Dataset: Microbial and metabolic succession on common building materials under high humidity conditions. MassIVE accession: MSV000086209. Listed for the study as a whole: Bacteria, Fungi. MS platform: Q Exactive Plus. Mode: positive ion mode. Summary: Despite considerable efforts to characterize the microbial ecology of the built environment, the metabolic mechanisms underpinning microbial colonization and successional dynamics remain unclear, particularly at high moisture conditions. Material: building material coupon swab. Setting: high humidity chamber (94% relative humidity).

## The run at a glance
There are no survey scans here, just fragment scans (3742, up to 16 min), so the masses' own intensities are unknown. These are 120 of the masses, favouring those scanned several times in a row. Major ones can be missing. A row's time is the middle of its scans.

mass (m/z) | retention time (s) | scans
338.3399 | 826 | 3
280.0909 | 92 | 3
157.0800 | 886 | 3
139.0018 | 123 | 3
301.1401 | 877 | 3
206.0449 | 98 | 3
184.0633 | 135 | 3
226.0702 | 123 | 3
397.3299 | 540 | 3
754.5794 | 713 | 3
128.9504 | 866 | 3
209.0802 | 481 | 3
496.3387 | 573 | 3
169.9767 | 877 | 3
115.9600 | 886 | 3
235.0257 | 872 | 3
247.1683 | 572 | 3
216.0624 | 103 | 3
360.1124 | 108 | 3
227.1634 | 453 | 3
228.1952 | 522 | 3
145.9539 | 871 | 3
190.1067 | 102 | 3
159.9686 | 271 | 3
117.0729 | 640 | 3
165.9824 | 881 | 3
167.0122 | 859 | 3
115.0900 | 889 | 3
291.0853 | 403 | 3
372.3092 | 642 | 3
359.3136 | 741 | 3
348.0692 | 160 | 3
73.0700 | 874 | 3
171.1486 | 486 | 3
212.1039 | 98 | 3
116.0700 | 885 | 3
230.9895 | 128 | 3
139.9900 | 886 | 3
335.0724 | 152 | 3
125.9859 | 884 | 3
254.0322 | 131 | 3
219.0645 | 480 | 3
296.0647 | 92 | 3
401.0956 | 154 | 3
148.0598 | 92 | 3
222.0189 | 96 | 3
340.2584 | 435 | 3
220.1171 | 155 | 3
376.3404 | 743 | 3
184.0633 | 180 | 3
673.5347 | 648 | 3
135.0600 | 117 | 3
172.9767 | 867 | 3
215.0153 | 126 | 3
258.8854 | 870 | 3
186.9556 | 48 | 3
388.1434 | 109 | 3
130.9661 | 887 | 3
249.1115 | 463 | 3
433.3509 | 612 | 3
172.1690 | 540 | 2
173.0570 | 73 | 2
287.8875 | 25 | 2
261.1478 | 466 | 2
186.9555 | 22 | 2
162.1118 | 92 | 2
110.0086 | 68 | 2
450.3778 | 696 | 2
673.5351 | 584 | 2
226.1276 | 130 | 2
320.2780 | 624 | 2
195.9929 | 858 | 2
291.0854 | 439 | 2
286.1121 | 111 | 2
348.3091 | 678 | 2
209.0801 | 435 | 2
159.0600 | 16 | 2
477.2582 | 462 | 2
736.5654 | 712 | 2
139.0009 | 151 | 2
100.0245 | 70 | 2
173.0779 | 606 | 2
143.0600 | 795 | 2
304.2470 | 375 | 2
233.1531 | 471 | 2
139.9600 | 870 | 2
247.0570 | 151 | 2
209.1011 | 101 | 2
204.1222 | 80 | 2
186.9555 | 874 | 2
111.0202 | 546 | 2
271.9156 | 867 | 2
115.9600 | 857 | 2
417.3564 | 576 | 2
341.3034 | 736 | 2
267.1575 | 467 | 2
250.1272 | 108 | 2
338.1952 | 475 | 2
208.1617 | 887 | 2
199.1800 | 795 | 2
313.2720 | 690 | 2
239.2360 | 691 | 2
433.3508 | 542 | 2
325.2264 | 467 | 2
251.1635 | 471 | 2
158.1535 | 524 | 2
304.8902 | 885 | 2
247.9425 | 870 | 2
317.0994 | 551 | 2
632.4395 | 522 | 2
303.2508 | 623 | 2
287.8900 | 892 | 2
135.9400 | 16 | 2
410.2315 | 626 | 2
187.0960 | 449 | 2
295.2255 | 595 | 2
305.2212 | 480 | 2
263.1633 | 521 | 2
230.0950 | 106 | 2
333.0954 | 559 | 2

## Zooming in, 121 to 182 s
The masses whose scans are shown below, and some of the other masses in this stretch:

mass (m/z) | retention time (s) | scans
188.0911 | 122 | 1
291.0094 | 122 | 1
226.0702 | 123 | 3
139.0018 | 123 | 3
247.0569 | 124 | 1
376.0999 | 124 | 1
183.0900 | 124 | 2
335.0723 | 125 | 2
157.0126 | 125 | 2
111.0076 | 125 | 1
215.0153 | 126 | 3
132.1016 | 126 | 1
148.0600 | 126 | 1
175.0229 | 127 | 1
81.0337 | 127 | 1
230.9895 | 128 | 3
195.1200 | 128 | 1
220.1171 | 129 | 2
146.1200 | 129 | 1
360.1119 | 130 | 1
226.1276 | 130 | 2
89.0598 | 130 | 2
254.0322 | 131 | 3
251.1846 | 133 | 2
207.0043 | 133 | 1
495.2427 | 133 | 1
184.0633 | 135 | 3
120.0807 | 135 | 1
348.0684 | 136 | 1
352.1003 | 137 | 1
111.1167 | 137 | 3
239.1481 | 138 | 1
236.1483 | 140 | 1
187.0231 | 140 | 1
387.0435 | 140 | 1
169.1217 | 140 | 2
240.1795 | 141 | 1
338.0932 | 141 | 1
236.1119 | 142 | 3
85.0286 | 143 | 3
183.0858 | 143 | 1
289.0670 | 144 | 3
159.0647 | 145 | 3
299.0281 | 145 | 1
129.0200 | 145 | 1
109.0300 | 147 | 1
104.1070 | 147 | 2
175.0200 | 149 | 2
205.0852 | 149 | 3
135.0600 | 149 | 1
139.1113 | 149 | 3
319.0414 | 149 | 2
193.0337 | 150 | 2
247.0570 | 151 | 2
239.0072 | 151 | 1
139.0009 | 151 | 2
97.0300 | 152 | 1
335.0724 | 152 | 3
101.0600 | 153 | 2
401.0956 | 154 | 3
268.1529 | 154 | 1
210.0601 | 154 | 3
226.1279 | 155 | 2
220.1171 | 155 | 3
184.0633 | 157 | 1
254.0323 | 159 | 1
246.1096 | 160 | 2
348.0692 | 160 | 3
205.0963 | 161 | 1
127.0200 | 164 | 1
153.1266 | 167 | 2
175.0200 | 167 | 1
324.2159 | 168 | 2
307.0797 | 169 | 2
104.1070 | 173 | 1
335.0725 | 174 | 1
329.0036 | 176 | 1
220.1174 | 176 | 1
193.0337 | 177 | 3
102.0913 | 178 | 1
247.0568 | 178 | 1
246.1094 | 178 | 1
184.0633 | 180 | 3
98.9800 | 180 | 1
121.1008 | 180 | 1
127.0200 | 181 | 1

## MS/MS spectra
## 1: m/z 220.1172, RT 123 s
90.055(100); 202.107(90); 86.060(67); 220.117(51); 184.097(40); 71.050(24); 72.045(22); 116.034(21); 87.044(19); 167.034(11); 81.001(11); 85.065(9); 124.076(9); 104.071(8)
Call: Likely formula C9H17NO5 ([M+H]+, ion C9H18NO5+).
Structure candidates for C9H17NO5 [M+H]+, most likely first: pantothenic acid, CC(C)(CO)C(O)C(=O)NCCC(=O)O 0.13; not listed 0.87
Assigned peaks: 71.050 C4H7O+; 72.045 C3H6NO+; 85.065 C5H9O+; 86.060 C4H8NO+; 87.044 C4H7O2+; 90.055 C3H8NO2+; 104.071 C4H10NO2+; 116.034 C4H6NO3+; 124.076 C7H10NO+; 184.097 C9H14NO3+; 202.107 C9H16NO4+; 220.117 precursor

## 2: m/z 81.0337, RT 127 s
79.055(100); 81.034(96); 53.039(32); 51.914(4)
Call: Composition C5H5O+; not identified further. This scan alone may not settle the call.

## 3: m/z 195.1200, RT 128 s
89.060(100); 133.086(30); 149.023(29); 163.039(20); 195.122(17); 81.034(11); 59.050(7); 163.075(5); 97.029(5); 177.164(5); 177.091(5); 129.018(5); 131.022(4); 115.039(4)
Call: Unknown.

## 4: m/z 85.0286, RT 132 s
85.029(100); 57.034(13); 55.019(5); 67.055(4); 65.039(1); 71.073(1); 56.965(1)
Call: Best ion formula, uncertain: C4H5O2+. Possibly formed in the source.
Assigned peaks: 55.019 C3H3O+; 57.034 C3H5O+; 85.029 precursor

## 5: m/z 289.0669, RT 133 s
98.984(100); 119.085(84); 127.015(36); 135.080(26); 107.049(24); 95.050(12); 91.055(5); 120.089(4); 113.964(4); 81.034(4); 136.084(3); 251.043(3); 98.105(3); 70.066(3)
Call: Likely formula C8H17O9P ([M+H]+, ion C8H18O9P+).
Structure candidates for C8H17O9P [M+H]+, most likely first: ethyl (2,3,4,5,6-pentahydroxycyclohexyl) hydrogen phosphate, CCOP(=O)(O)OC1C(O)C(O)C(O)C(O)C1O 0.46; not listed 0.54
Assigned peaks: 91.055 C7H7+; 95.050 C6H7O+; 98.984 H4O4P+; 107.049 C7H7O+; 127.015 C2H8O4P+

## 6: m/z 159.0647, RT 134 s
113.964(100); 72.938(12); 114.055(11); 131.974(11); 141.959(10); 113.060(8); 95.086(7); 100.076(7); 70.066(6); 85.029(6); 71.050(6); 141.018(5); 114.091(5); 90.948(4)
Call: Best ion formula, uncertain: C7H11O4+. Possibly formed in the source. Much of the strong signal is not assigned to this ion.

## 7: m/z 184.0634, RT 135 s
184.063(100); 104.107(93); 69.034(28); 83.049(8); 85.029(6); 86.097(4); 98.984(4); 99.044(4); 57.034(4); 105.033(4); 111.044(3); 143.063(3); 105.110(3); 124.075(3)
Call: Tentatively choline sulfate, C[N+](C)(C)CCOS(=O)(=O)[O-] (C5H13NO4S, [M+H]+). Likely class: Organic sulfuric acids and derivatives.
Structure candidates for C5H13NO4S [M+H]+, most likely first: choline sulfate, C[N+](C)(C)CCOS(=O)(=O)[O-] 0.70; not listed 0.30
Assigned peaks: 69.034 C4H5O+; 83.049 C5H7O+; 85.029 C4H5O2+; 86.097 C5H12N+; 104.107 C5H14NO+; 184.063 precursor

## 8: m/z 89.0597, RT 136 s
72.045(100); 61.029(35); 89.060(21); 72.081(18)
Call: Composition C4H9O2+; not identified further. This scan alone may not settle the call. Much of the strong signal is not assigned to this ion.

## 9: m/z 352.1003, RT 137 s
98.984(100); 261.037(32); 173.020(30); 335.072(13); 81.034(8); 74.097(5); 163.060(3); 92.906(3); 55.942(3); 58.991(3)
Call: Losses from the precursor: C3H9NO2 to 261.037. Fragments with one fitting formula: 81.034 C5H5O+. Tentative formulas, best first: C9H23NO11P+ 0.44; C14H19NNaO8+ 0.15.

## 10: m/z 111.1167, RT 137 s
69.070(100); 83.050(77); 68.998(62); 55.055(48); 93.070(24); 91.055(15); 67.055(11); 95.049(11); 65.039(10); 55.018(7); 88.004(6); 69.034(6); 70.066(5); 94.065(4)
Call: Composition C8H15+; not identified further.

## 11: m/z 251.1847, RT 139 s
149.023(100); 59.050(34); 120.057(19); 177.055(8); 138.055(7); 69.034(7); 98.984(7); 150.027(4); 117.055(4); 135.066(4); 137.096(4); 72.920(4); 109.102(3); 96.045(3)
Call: Fragments with one fitting formula: 59.050 C3H7O+.

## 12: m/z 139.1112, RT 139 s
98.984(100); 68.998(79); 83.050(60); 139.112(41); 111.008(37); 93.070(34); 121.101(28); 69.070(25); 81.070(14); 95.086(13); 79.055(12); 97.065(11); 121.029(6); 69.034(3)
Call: Likely formula C9H14O ([M+H]+, ion C9H15O+).

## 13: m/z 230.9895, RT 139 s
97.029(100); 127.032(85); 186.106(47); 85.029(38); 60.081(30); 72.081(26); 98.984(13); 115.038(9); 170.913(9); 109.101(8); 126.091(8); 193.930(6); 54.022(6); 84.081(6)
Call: Best ion formula, uncertain: C6H8KO7+. Another ion of the same compound would help confirm this. Much of the strong signal is not assigned to this ion.

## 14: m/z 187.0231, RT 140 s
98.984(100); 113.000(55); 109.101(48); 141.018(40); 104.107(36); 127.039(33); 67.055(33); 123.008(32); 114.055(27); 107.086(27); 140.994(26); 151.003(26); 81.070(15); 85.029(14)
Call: Losses from the precursor: 2 H2O to 151.003, CH2O2 to 141.018, CH2O2 + H2O to 123.008. Fragments with one fitting formula: 127.039 C6H7O3+, 85.029 C4H5O2+.

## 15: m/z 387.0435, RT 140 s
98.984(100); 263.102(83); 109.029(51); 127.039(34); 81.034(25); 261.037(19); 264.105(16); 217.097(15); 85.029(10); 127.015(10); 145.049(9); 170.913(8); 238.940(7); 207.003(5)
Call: Fragments with one fitting formula: 109.029 C6H5O2+, 85.029 C4H5O2+, 81.034 C5H5O+.

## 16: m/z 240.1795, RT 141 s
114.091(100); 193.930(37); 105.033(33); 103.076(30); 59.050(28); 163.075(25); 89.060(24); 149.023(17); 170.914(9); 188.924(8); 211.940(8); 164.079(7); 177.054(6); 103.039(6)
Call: Composition C10H26NO5+; not identified further. Likely class: Organooxygen compounds.
Assigned peaks: 59.050 C3H7O+; 89.060 C4H9O2+; 103.039 C4H7O3+; 103.076 C5H11O2+

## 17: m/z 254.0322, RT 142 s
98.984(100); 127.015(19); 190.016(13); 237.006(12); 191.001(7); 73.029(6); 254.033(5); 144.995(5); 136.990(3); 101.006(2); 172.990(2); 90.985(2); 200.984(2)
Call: Best ion formula, uncertain: C7H12NO7S+. This scan alone may not settle the call. Much of the strong signal is not assigned to this ion.

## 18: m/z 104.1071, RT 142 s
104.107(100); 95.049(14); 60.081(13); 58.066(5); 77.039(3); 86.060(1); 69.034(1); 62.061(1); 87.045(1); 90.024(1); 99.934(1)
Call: Best ion formula, uncertain: C5H14NO+.

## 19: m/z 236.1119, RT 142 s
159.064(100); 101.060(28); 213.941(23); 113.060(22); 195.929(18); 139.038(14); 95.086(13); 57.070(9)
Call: [M+NH4]+ of C9H14O6, probably triacetin, CC(=O)OCC(COC(C)=O)OC(C)=O.
Structure candidates for C9H14O6 [M+NH4]+, most likely first: triacetin, CC(=O)OCC(COC(C)=O)OC(C)=O 0.79; not listed 0.21
Assigned peaks: 57.070 C4H9+; 95.086 C7H11+; 101.060 C5H9O2+; 113.060 C6H9O2+; 139.038 C7H7O3+; 159.064 C7H11O4+

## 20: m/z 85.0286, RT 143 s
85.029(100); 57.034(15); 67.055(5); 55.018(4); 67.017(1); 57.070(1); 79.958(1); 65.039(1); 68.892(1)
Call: Composition C4H5O2+; not identified further. Possibly formed in the source.
Assigned peaks: 55.018 C3H3O+; 57.034 C3H5O+; 67.017 C4H3O+; 85.029 precursor

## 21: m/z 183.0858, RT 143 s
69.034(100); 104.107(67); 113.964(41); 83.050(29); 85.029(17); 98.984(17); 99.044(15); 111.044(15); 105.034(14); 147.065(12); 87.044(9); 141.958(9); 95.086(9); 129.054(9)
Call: [M+H]+ of C6H14O6; probably Mannitol, OCC(O)C(O)C(O)C(O)CO or a near isomer. Likely class: Organooxygen compounds.
Assigned peaks: 69.034 C4H5O+; 83.050 C5H7O+; 85.029 C4H5O2+; 87.044 C4H7O2+; 99.044 C5H7O2+; 111.044 C6H7O2+; 129.054 C6H9O3+; 147.065 C6H11O4+

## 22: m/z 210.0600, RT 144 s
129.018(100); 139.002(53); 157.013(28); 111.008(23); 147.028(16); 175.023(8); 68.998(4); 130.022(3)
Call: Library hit: Citric acid; C6H8O7; [M+NH4]+; O=C(O)CC(O)(CC(=O)O)C(=O)O. Regioisomers cannot be ruled out by MS2. (Organic acids and derivatives / Carboxylic acids and derivatives).
Assigned peaks: 68.998 C3HO2+; 111.008 C5H3O3+; 129.018 C5H5O4+; 147.028 C5H7O5+; 157.013 C6H5O5+; 175.023 C6H7O6+

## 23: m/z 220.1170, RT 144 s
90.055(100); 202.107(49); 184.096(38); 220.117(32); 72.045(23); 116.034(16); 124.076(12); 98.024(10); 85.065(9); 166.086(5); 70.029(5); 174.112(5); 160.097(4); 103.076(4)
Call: C9H17NO5, seen as [M+H]+. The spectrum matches pantothenic acid, C(C)(C)(CO)C(O)C(=O)NCCC(=O)O (MSI level 2). A positional isomer or stereoisomer could give the same spectrum. (Organic oxygen compounds > Organooxygen compounds).
Assigned peaks: 70.029 C3H4NO+; 72.045 C3H6NO+; 85.065 C5H9O+; 90.055 C3H8NO2+; 98.024 C4H4NO2+; 103.076 C5H11O2+ (*C(O)C(C)(C)CO); 116.034 C4H6NO3+ (*C(=O)NCCC(=O)O); 124.076 C7H10NO+; 160.097 C7H14NO3+ (*CNC(=O)C(O)C(C)(C)CO); 166.086 C9H12NO2+; 174.112 C8H16NO3+; 184.096 C9H14NO3+; 202.107 C9H16NO4+; 220.117 precursor

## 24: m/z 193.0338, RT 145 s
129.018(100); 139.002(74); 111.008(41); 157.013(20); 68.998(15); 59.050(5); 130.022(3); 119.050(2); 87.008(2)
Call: Level 2: Citric acid | C6H8O7 | [M+H]+ | O=C(O)CC(O)(CC(=O)O)C(=O)O. Class: Organic acids and derivatives > Carboxylic acids and derivatives.
Assigned peaks: 68.998 C3HO2+; 87.008 C3H3O3+; 111.008 C5H3O3+; 129.018 C5H5O4+; 157.013 C6H5O5+

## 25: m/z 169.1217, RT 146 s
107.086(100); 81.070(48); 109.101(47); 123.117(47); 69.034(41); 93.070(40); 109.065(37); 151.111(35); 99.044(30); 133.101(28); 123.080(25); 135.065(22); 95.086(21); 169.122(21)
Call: Composition C10H17O2+; not identified further.
Assigned peaks: 69.034 C4H5O+; 81.070 C6H9+; 93.070 C7H9+; 95.086 C7H11+; 99.044 C5H7O2+; 107.086 C8H11+; 109.065 C7H9O+; 109.101 C8H13+; 123.080 C8H11O+; 123.117 C9H15+; 133.101 C10H13+; 151.111 C10H15O+; 169.122 precursor

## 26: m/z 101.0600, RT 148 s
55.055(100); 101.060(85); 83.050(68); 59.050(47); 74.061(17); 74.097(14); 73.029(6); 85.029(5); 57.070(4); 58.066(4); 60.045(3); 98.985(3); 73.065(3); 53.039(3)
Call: Likely formula C5H8O2 ([M+H]+, ion C5H9O2+).
Structure candidates for C5H8O2 [M+H]+, most likely first: Acetylacetone, CC(=O)CC(C)=O 0.35; 4-Oxopentanal, CC(=O)CCC=O 0.10; Glutaraldehyde, O=CCCCC=O 0.09; not listed 0.46
Assigned peaks: 55.055 C4H7+; 57.070 C4H9+; 59.050 C3H7O+; 73.029 C3H5O2+; 83.050 C5H7O+; 85.029 C4H5O2+; 101.060 precursor

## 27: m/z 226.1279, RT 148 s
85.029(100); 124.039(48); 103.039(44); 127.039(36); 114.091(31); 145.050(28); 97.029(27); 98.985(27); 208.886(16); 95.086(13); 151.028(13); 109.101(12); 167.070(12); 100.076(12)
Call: Composition C8H20NO6+; not identified further. Likely class: Organooxygen compounds.
Assigned peaks: 85.029 C4H5O2+; 95.086 C7H11+; 97.029 C5H5O2+; 103.039 C4H7O3+; 127.039 C6H7O3+; 145.050 C6H9O4+

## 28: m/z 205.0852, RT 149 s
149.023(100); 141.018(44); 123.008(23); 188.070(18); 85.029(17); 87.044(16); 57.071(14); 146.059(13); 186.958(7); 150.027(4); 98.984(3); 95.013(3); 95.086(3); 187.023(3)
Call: Composition C12H13O3+; not identified further.
Assigned peaks: 57.071 C4H9+; 85.029 C4H5O2+; 87.044 C4H7O2+; 149.023 C8H5O3+

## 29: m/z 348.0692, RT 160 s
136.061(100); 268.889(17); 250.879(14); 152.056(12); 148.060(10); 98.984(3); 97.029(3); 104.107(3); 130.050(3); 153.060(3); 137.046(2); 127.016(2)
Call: Likely formula C10H14N5O7P ([M+H]+, ion C10H15N5O7P+). Likely class: Purine nucleotides.
Structure candidates for C10H14N5O7P [M+H]+, most likely first: 2'-Adenylic acid, Nc1ncnc2c1ncn2C1OC(CO)C(O)C1OP(=O)(O)O 0.48; 3'-AMP, Nc1ncnc2c1ncn2C1OC(CO)C(OP(=O)(O)O)C1O 0.12; Nc1ncnc2c1ncn2C1OC(CO)C2OP(O)(O)(O)OC21 0.06; adenosine 5'-monophosphate, Nc1ncnc2c1ncn2C1OC(COP(=O)(O)O)C(O)C1O 0.04; Nc1ncnc2c1ncn2C1OC(CO)C(O)(P(=O)(O)O)C1O 0.04; not listed 0.26
Assigned peaks: 136.061 C5H6N5+; 148.060 C5H10NO4+

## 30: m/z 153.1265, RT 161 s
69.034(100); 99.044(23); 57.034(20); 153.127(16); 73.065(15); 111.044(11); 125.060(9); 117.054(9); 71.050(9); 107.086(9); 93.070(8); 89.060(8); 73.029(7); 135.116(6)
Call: Composition C10H17O+; not identified further.
Assigned peaks: 57.034 C3H5O+; 69.034 C4H5O+; 71.050 C4H7O+; 73.065 C4H9O+; 93.070 C7H9+; 107.086 C8H11+; 135.116 C10H15+; 153.127 precursor

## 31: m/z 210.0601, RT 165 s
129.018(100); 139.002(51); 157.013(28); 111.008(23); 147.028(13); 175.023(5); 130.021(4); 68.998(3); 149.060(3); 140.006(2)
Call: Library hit: Citric acid; C6H8O7; [M+NH4]+; O=C(O)CC(O)(CC(=O)O)C(=O)O. Isomers are not excluded. (Organic acids and derivatives / Carboxylic acids and derivatives).
Assigned peaks: 68.998 C3HO2+; 111.008 C5H3O3+; 129.018 C5H5O4+; 147.028 C5H7O5+; 157.013 C6H5O5+; 175.023 C6H7O6+

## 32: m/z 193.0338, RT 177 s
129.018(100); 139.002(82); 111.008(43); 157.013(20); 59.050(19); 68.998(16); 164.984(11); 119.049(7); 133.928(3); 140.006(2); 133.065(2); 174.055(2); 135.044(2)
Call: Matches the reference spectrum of Citric acid. Formula C6H8O7, ion [M+H]+, structure C(=O)(O)CC(O)(CC(=O)O)C(=O)O. Isomers are not excluded. Class: Carboxylic acids and derivatives.
Assigned peaks: 68.998 C3HO2+; 111.008 C5H3O3+; 129.018 C5H5O4+; 157.013 C6H5O5+

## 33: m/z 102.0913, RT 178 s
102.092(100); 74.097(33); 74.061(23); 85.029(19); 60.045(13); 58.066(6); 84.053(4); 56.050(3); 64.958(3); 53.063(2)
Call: Composition C5H12NO+; not identified further. Likely class: Carboxylic acids and derivatives.
Assigned peaks: 56.050 C3H6N+; 58.066 C3H8N+; 60.045 C2H6NO+; 74.061 C3H8NO+; 74.097 C4H12N+; 102.092 precursor

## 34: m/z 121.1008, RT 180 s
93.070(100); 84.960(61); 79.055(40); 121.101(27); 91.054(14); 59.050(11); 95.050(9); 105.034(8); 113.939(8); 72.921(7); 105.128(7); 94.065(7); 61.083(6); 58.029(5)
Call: Composition C9H13+; not identified further. Another ion of the same compound would help confirm this.
Assigned peaks: 79.055 C6H7+; 91.054 C7H7+; 93.070 C7H9+; 121.101 precursor

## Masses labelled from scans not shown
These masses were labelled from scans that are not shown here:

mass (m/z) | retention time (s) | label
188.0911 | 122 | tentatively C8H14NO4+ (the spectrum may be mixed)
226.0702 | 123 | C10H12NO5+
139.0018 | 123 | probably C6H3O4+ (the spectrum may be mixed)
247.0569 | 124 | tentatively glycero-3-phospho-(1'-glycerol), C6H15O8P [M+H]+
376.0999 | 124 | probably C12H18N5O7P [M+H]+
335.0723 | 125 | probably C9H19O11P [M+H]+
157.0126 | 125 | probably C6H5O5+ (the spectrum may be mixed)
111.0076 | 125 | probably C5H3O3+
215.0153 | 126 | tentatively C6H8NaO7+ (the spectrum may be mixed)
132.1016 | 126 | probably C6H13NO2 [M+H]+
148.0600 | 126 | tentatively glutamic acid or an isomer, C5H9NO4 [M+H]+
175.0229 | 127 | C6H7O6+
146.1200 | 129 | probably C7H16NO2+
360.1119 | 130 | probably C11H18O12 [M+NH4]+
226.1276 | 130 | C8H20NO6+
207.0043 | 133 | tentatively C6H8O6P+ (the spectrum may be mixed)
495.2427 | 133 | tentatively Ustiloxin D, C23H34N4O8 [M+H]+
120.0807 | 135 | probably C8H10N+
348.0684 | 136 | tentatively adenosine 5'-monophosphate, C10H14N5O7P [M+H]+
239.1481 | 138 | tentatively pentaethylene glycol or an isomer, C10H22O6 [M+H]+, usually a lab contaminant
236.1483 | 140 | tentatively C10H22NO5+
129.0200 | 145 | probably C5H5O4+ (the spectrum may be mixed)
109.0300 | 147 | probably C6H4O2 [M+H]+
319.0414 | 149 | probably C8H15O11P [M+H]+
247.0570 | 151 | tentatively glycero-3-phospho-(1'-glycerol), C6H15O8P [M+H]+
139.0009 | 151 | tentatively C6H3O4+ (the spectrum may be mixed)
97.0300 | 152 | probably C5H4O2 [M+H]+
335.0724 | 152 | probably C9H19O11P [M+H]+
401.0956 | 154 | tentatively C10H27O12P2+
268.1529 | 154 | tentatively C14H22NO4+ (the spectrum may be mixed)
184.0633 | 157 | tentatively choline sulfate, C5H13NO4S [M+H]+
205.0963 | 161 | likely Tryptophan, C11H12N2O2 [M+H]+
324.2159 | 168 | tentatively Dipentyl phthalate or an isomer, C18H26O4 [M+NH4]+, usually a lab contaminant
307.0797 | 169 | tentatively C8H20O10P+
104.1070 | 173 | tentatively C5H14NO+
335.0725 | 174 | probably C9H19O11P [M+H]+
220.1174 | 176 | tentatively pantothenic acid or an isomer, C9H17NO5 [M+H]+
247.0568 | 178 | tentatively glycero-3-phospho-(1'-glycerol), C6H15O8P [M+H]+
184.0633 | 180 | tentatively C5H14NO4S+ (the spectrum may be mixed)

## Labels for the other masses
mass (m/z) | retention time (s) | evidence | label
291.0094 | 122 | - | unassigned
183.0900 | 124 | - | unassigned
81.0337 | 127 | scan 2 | probably C5H5O+
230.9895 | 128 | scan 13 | tentatively C6H8KO7+ (the spectrum may be mixed)
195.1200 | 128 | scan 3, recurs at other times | unassigned (perhaps background, or a peak's tail)
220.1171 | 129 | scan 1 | probably C9H17NO5 [M+H]+
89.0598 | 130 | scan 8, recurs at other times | probably C4H9O2+ (the spectrum may be mixed) (perhaps background, or a peak's tail)
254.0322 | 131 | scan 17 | tentatively C7H12NO7S+ (the spectrum may be mixed)
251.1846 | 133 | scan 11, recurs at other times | unassigned (perhaps background, or a peak's tail)
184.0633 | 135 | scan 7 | tentatively choline sulfate, C5H13NO4S [M+H]+
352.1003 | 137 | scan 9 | unassigned
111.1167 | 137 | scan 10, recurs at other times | probably C8H15+ (perhaps background, or a peak's tail)
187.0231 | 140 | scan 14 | unassigned
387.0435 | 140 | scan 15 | unassigned
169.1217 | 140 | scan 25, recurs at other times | C10H17O2+ (perhaps background, or a peak's tail)
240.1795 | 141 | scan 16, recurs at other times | C10H26NO5+ (perhaps background, or a peak's tail)
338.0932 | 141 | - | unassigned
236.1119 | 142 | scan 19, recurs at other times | likely triacetin, C9H14O6 [M+NH4]+ (perhaps background, or a peak's tail)
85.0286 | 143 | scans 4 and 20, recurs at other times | tentatively C4H5O2+ (perhaps background, or a peak's tail)
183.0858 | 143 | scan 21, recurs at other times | likely Mannitol or an isomer, C6H14O6 [M+H]+ (perhaps background, or a peak's tail)
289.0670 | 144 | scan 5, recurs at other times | probably C8H17O9P [M+H]+ (perhaps background, or a peak's tail)
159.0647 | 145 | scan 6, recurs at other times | tentatively C7H11O4+ (the spectrum may be mixed) (perhaps background, or a peak's tail)
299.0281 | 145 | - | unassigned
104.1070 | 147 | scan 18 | tentatively C5H14NO+
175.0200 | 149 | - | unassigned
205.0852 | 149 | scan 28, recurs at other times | C12H13O3+ (perhaps background, or a peak's tail)
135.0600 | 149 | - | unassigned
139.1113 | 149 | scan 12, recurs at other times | probably C9H14O [M+H]+ (perhaps background, or a peak's tail)
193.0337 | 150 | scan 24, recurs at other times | putatively Citric acid, C6H8O7 [M+H]+ (perhaps background, or a peak's tail)
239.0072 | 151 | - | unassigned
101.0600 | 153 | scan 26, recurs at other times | probably C5H8O2 [M+H]+ (perhaps background, or a peak's tail)
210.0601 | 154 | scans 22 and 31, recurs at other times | putatively Citric acid, C6H8O7 [M+NH4]+ (perhaps background, or a peak's tail)
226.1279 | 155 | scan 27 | C8H20NO6+
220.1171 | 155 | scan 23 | putatively pantothenic acid, C9H17NO5 [M+H]+
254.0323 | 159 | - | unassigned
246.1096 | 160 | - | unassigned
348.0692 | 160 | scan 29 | probably C10H14N5O7P [M+H]+
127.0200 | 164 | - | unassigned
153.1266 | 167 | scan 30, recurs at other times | C10H17O+ (perhaps background, or a peak's tail)
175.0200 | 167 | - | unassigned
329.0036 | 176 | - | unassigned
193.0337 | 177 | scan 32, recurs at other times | putatively Citric acid, C6H8O7 [M+H]+ (perhaps background, or a peak's tail)
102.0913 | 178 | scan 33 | C5H12NO+
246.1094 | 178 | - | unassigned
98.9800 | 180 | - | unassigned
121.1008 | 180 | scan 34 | probably C9H13+
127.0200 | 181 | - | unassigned